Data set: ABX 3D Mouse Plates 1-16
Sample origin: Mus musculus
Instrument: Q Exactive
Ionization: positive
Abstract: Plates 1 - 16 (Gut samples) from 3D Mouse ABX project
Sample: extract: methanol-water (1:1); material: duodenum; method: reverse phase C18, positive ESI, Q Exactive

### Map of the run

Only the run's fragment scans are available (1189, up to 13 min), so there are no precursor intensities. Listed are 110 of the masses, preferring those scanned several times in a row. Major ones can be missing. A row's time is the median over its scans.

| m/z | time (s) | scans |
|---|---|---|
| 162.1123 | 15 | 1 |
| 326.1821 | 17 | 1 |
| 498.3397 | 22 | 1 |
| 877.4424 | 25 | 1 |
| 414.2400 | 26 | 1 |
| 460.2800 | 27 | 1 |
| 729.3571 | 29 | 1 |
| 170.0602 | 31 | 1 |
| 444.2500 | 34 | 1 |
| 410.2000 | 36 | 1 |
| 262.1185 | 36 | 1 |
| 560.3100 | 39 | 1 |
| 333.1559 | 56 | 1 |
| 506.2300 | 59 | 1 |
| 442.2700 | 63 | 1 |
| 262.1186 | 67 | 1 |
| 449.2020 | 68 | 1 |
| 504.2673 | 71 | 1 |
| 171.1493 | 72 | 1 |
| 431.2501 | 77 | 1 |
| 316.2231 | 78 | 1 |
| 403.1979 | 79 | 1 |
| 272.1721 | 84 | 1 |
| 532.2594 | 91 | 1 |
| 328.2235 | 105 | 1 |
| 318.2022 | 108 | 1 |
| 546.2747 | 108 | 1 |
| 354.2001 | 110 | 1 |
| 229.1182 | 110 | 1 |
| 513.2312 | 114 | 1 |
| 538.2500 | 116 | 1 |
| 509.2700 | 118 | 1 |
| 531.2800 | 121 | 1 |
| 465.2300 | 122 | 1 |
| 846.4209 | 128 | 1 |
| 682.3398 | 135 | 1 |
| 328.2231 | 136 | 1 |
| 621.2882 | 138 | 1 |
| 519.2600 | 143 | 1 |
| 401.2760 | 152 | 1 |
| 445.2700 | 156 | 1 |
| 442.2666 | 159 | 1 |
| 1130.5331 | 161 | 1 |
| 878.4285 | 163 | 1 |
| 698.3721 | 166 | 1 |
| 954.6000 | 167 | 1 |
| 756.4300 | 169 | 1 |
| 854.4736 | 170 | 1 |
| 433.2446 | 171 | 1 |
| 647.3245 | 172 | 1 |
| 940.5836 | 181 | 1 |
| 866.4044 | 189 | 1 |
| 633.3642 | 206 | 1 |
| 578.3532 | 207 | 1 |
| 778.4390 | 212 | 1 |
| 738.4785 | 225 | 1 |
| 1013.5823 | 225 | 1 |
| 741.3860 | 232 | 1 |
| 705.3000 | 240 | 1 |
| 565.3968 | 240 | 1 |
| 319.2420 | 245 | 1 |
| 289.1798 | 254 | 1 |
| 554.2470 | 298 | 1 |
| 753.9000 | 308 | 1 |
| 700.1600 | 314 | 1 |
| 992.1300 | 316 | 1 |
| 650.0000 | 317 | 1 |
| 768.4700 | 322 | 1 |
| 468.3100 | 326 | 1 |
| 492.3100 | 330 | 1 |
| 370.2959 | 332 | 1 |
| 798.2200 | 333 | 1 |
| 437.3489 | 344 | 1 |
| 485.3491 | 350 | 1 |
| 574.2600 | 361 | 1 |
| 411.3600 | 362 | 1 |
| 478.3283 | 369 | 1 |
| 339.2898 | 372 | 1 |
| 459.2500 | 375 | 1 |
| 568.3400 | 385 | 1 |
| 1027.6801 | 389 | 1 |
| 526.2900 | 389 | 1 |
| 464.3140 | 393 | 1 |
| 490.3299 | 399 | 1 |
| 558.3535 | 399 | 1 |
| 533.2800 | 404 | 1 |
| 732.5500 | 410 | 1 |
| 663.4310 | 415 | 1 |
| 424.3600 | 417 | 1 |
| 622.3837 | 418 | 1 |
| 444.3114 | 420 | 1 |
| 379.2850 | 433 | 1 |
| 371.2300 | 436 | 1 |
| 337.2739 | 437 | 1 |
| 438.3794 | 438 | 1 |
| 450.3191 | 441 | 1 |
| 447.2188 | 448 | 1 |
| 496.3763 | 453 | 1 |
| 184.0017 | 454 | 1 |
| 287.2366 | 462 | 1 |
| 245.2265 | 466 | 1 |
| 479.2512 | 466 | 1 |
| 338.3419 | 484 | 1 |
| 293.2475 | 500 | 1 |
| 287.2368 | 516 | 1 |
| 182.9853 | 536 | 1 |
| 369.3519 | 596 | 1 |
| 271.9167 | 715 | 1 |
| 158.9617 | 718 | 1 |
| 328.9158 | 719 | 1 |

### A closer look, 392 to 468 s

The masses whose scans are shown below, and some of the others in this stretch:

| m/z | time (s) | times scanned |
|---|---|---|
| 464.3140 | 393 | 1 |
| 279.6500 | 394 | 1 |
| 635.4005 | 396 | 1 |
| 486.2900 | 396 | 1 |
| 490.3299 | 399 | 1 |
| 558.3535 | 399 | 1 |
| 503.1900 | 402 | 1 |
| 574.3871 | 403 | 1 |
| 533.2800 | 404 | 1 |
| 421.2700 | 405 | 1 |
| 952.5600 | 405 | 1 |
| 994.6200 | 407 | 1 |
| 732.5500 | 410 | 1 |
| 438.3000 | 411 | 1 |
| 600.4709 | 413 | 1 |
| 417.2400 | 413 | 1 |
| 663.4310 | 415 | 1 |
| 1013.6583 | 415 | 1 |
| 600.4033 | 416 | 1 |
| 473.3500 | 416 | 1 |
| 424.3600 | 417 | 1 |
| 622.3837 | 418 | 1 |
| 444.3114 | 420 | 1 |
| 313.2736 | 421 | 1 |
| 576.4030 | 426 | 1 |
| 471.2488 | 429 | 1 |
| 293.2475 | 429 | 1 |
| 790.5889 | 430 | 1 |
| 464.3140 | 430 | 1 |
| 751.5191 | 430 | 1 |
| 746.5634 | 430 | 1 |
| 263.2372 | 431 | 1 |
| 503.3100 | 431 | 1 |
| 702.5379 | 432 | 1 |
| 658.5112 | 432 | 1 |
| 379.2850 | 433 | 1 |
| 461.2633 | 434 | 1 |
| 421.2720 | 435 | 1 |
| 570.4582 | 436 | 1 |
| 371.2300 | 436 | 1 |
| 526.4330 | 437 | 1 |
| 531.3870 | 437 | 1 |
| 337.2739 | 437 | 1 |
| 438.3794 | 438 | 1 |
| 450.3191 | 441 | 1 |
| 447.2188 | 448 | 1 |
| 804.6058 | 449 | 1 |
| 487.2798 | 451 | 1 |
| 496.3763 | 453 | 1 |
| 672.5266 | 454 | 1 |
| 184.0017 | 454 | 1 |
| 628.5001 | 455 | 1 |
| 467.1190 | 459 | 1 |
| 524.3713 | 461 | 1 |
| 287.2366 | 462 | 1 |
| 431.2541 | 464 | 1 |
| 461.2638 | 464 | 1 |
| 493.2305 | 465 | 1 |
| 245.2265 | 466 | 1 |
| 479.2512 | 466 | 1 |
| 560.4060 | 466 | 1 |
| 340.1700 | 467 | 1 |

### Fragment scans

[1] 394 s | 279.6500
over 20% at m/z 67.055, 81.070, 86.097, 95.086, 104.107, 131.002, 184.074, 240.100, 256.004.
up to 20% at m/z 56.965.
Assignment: Low-mass fragments fit 67.055 C5H7+. No confident formula. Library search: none.

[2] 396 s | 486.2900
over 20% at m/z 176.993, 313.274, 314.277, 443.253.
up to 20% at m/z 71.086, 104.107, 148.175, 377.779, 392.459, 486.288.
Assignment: Tentative composition C22H46O9P+. The selected precursor is its M+1 isotope peak.

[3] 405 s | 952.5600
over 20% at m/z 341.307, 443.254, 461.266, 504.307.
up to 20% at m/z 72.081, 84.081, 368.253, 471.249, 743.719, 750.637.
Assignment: Low-mass fragments fit 84.081 C5H10N+, 72.081 C4H10N+. No confident formula. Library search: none.

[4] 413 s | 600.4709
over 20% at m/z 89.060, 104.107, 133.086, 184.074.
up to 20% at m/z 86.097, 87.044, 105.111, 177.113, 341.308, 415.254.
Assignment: Ion formula C30H66NO10+; adduct and structure open. Confidence 0.99.
Peaks:
  87.044 C4H7O2+
  89.060 C4H9O2+
  133.086 C6H13O3+
  177.113 C8H17O4+
  415.254 C18H39O10+

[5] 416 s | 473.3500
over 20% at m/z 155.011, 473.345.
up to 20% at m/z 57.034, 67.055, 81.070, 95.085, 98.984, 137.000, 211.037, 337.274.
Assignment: Low-mass fragments fit 95.085 C7H11+, 81.070 C6H9+, 67.055 C5H7+, 57.034 C3H5O+. No confident formula. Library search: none.

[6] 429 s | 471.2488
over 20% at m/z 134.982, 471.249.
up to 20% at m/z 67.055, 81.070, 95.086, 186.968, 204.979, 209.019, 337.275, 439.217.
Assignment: Tentatively CCCCCC=CCC=CCCCCCCCC(=O)OCC(O)COP(=O)(O)OC or a related isomer (C22H41O7P, [M+Na]+). Confidence 0.54. Likely class: Glycerophospholipids.
Peaks:
  67.055 C5H7+
  81.070 C6H9+
  95.086 C7H11+
  134.982 CH5NaO4P+
  209.019 C4H11NaO6P+
  337.275 C21H37O3+
  471.249 C22H41NaO7P+ precursor

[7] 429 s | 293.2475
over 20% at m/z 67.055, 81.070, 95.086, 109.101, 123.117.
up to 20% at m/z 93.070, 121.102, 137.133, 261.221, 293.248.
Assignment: Tentatively the lipid FA 18:3 methyl ester (C19H32O2, [M+H]+). Confidence 0.59.
Peaks:
  67.055 C5H7+
  81.070 C6H9+
  93.070 C7H9+
  95.086 C7H11+
  109.101 C8H13+
  121.102 C9H13+
  123.117 C9H15+
  137.133 C10H17+
  261.221 C18H29O+ loss of CH4O
  293.248 C19H33O2+ precursor

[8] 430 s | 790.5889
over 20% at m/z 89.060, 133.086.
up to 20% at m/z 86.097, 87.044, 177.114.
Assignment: Tentative composition C39H84NO14+. Confidence 0.58.
Peaks:
  87.044 C4H7O2+
  89.060 C4H9O2+
  133.086 C6H13O3+
Structure candidates for C39H80O14 [M+NH4]+, most likely first:
  CCCCCCCCCCCCCOCCOCCOCCOCCOCCOCCOCCOCCOCCOCCOCCOCCOCCO, p=0.47
  something else, p=0.53

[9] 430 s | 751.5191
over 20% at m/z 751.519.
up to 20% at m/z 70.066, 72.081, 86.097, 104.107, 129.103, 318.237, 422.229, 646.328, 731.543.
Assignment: Low-mass fragments fit 104.107 C5H14NO+, 86.097 C5H12N+, 72.081 C4H10N+, 70.066 C4H8N+. Often a marker: 104.107 (choline), 86.097 (leucine or isoleucine immonium), 70.066 (proline immonium); isomers are possible. No confident formula. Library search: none.

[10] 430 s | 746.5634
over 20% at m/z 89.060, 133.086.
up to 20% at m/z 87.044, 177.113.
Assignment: C37H80NO13+; most likely C37H76O13 as [M+NH4]+. No structure assigned. Confidence 0.89. Likely class: Organooxygen compounds.
Peaks:
  87.044 C4H7O2+
  89.060 C4H9O2+
  133.086 C6H13O3+
  177.113 C8H17O4+
Structure candidates for C37H76O13 [M+NH4]+, most likely first:
  CCCCCCCCCCCCCOCCOCCOCCOCCOCCOCCOCCOCCOCCOCCOCCOCCO, p=0.46
  CC(C)CCCCCCCCCCOCCOCCOCCOCCOCCOCCOCCOCCOCCOCCOCCOCCO, p=0.04
  something else, p=0.50

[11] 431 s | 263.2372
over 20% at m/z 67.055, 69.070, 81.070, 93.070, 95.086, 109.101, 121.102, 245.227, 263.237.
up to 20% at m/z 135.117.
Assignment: Ion formula C18H31O+; adduct and structure open. Confidence 1.00. Likely class: Fatty Acyls.
Peaks:
  67.055 C5H7+
  69.070 C5H9+
  81.070 C6H9+
  93.070 C7H9+
  95.086 C7H11+
  109.101 C8H13+
  121.102 C9H13+
  135.117 C10H15+
  245.227 C18H29+ loss of H2O
  263.237 C18H31O+ precursor

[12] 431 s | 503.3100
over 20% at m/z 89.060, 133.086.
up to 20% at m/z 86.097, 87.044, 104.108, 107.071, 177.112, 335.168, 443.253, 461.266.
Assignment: Low-mass fragments fit 133.086 C6H13O3+, 107.071 C4H11O3+, 89.060 C4H9O2+, 87.044 C4H7O2+, 86.097 C5H12N+. Often a marker: 133.086 (polyethylene glycol unit), 89.060 (polyethylene glycol unit); isomers are possible. No confident formula. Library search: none.

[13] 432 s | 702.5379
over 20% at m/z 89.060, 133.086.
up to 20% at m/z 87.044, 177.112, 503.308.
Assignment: Tentative composition C35H76NO12+. Confidence 0.58.
Peaks:
  87.044 C4H7O2+
  89.060 C4H9O2+
  133.086 C6H13O3+
  177.112 C8H17O4+
  503.308 C22H47O12+
Structure candidates for C35H72O12 [M+NH4]+, most likely first:
  CCCCCCCCCCCCCOCCOCCOCCOCCOCCOCCOCCOCCOCCOCCOCCO, p=0.41
  something else, p=0.59

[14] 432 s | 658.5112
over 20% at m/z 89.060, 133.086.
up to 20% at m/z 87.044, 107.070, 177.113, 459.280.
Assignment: C33H72NO11+; most likely C33H68O11 as [M+NH4]+. No structure assigned. Confidence 0.78.
Peaks:
  87.044 C4H7O2+
  89.060 C4H9O2+
  133.086 C6H13O3+
  177.113 C8H17O4+
  459.280 C20H43O11+
Structure candidates for C33H68O11 [M+NH4]+, most likely first:
  C13-Alcohol-10-ethoxylate, CCCCCCCCCCCCCOCCOCCOCCOCCOCCOCCOCCOCCOCCOCCO, p=0.23
  CCCCCCCCCCCC(C)OCCOCCOCCOCCOCCOCCOCCOCCOCCOCCO, p=0.20
  CC(C)CCCCCCCCCCOCCOCCOCCOCCOCCOCCOCCOCCOCCOCCO, p=0.05
  something else, p=0.52

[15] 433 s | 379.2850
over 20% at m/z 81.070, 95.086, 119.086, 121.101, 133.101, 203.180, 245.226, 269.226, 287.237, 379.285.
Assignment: C23H39O4+; most likely C23H38O4 as [M+H]+. No structure assigned. Confidence 0.99.
Peaks:
  81.070 C6H9+
  95.086 C7H11+
  119.086 C9H11+
  121.101 C9H13+
  133.101 C10H13+
  203.180 C15H23+
  245.226 C18H29+
  269.226 C20H29+
  287.237 C20H31O+ loss of C3H8O3
  379.285 C23H39O4+ precursor

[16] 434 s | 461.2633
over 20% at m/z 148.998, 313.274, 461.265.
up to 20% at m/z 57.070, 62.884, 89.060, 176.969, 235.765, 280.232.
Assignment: C21H43NaO7P+; most likely C21H43O7P as [M+Na]+. No structure assigned. This scan alone may not settle the call. Confidence 0.74.
Peaks:
  57.070 C4H9+
  89.060 C4H9O2+
  148.998 C2H7NaO4P+
  313.274 C19H37O3+
  461.265 C21H43NaO7P+ precursor
Structure candidates for C21H43O7P [M+Na]+, most likely first:
  CCCCCCCCCCCCCCCC(=O)OCC(O)COP(=O)(O)OCC, p=0.31
  CCCCCCCCCCCCCCCC(=O)OCC(O)COP(=O)(OC)OC, p=0.09
  something else, p=0.60

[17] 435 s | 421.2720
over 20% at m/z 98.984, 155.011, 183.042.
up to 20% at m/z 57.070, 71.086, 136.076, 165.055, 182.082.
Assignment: Tentative composition C21H42O6P+. May be an in-source fragment. Confidence 0.75.
Peaks:
  98.984 H4O4P+
  155.011 C3H8O5P+
  165.055 C9H9O3+
  183.042 C5H12O5P+

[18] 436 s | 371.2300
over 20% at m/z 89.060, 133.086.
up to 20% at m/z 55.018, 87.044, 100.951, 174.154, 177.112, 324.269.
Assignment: [M+H]+ of C16H34O9; best candidate, uncertain: Octaethylene glycol, OCCOCCOCCOCCOCCOCCOCCOCCO. Confidence 0.53.
Peaks:
  89.060 C4H9O2+
  133.086 C6H13O3+
  177.112 C8H17O4+
Structure candidates for C16H34O9 [M+H]+, most likely first:
  Octaethylene glycol, OCCOCCOCCOCCOCCOCCOCCOCCO, p=0.53
  something else, p=0.47

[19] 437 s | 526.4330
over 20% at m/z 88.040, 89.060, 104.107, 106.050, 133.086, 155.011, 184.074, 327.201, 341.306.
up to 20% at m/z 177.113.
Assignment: Low-mass fragments fit 133.086 C6H13O3+, 106.050 C3H8NO3+, 104.107 C5H14NO+, 89.060 C4H9O2+, 88.040 C3H6NO2+. Often a marker: 133.086 (polyethylene glycol unit), 104.107 (choline), 89.060 (polyethylene glycol unit); isomers are possible. No confident formula. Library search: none.

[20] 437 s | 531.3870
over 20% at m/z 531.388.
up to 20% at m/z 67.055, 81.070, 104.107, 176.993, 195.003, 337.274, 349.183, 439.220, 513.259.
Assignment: Ion formula C27H56NaO8+; adduct and structure open. Another ion of the same compound would help confirm this.

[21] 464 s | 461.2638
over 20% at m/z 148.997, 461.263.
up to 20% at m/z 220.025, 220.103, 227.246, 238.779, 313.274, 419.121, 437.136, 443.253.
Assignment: C21H43NaO7P+; most likely C21H43O7P as [M+Na]+. No structure assigned. Confidence 0.75.
Peaks:
  148.997 C2H7NaO4P+
  313.274 C19H37O3+
  443.253 C21H41NaO6P+ loss of H2O
  461.263 C21H43NaO7P+ precursor
Structure candidates for C21H43O7P [M+Na]+, most likely first:
  CCCCCCCCCCCCCCCC(=O)OCC(O)COP(=O)(OC)OC, p=0.24
  CCCCCCCCCCCCCCCC(=O)OCC(O)COP(=O)(O)OCC, p=0.22
  something else, p=0.54

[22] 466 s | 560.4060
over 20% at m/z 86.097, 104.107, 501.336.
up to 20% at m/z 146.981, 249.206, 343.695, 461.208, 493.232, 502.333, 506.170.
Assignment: C28H60NNaO6P+; most likely C28H60NO6P as [M+Na]+. No structure assigned. Another ion of the same compound would help confirm this. Confidence 0.92.
Peaks:
  86.097 C5H12N+
  104.107 C5H14NO+
  146.981 C2H5NaO4P+

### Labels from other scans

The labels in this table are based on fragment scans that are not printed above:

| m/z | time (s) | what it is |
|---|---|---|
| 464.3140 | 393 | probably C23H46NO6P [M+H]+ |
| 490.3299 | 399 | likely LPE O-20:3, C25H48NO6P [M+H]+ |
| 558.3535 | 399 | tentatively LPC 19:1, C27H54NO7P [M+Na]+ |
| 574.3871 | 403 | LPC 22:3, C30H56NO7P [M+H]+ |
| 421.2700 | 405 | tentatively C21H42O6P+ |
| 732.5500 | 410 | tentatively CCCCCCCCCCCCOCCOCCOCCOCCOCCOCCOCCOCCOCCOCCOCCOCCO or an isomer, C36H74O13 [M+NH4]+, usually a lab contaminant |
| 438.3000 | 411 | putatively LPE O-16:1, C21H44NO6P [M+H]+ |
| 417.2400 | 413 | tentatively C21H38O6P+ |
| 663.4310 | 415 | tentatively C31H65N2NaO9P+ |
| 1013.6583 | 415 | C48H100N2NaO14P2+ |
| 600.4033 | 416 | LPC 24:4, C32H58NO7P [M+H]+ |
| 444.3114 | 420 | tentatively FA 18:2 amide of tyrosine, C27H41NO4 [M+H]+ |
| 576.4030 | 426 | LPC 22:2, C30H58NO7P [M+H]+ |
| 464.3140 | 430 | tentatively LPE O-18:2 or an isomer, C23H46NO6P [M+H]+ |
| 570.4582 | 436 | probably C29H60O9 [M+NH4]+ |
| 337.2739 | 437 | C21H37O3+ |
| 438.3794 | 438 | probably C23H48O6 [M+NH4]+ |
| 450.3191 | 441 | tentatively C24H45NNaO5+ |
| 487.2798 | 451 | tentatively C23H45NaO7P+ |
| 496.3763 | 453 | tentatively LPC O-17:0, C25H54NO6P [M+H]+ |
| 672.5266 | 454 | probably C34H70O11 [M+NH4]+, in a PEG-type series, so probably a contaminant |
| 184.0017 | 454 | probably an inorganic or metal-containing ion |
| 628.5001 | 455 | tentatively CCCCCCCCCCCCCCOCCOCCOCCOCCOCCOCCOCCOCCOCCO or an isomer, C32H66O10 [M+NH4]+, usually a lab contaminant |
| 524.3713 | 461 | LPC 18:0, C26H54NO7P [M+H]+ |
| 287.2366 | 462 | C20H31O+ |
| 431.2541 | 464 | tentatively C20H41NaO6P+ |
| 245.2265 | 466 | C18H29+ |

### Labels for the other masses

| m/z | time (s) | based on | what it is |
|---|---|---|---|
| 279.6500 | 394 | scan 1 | no label |
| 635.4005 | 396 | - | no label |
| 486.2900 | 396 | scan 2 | perhaps an isotope peak of C22H46O9P+ |
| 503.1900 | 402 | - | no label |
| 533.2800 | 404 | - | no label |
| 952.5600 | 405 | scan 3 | no label |
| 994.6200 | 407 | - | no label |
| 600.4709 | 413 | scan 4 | C30H66NO10+ |
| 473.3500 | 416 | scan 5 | no label |
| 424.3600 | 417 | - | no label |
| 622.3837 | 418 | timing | probably [M+Na]+ of the molecule that gives 600.4033 (LPC 24:4) |
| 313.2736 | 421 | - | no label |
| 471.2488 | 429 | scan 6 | tentatively CCCCCC=CCC=CCCCCCCCC(=O)OCC(O)COP(=O)(O)OC or an isomer, C22H41O7P [M+Na]+ |
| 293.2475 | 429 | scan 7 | tentatively FA 18:3 methyl ester, C19H32O2 [M+H]+ |
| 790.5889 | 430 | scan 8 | tentatively C39H84NO14+ |
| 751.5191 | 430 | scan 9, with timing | probably [M+Na]+ of the molecule that gives 746.5634 (C37H76O13) |
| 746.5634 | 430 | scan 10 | probably C37H76O13 [M+NH4]+ |
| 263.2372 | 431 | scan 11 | C18H31O+ |
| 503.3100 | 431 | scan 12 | no label |
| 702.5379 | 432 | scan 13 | tentatively C35H76NO12+ |
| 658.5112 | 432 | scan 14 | probably C33H68O11 [M+NH4]+ |
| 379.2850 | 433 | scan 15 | probably C23H38O4 [M+H]+ |
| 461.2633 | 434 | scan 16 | probably C21H43O7P [M+Na]+ |
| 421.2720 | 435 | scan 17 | tentatively C21H42O6P+ |
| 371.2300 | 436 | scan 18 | tentatively Octaethylene glycol, C16H34O9 [M+H]+, usually a lab contaminant |
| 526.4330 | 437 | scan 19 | no label |
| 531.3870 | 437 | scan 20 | probably C27H56NaO8+ |
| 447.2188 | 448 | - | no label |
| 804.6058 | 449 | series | probably a PEG-type polymer or detergent, in a series 44.026 Da apart in neutral mass |
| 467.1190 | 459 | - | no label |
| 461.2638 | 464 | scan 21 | probably C21H43O7P [M+Na]+ |
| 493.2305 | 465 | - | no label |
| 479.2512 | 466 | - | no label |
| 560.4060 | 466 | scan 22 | probably C28H60NO6P [M+Na]+ |
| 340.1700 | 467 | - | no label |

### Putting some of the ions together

- At 416 s, 2 masses probably come from one molecule, LPC 24:4 (C32H58NO7P): 600.4033 [M+H]+ and 622.3837 [M+Na]+.
- At 430 s, 2 masses probably come from one molecule, C37H76O13: 746.5634 [M+NH4]+ and 751.5191 [M+Na]+.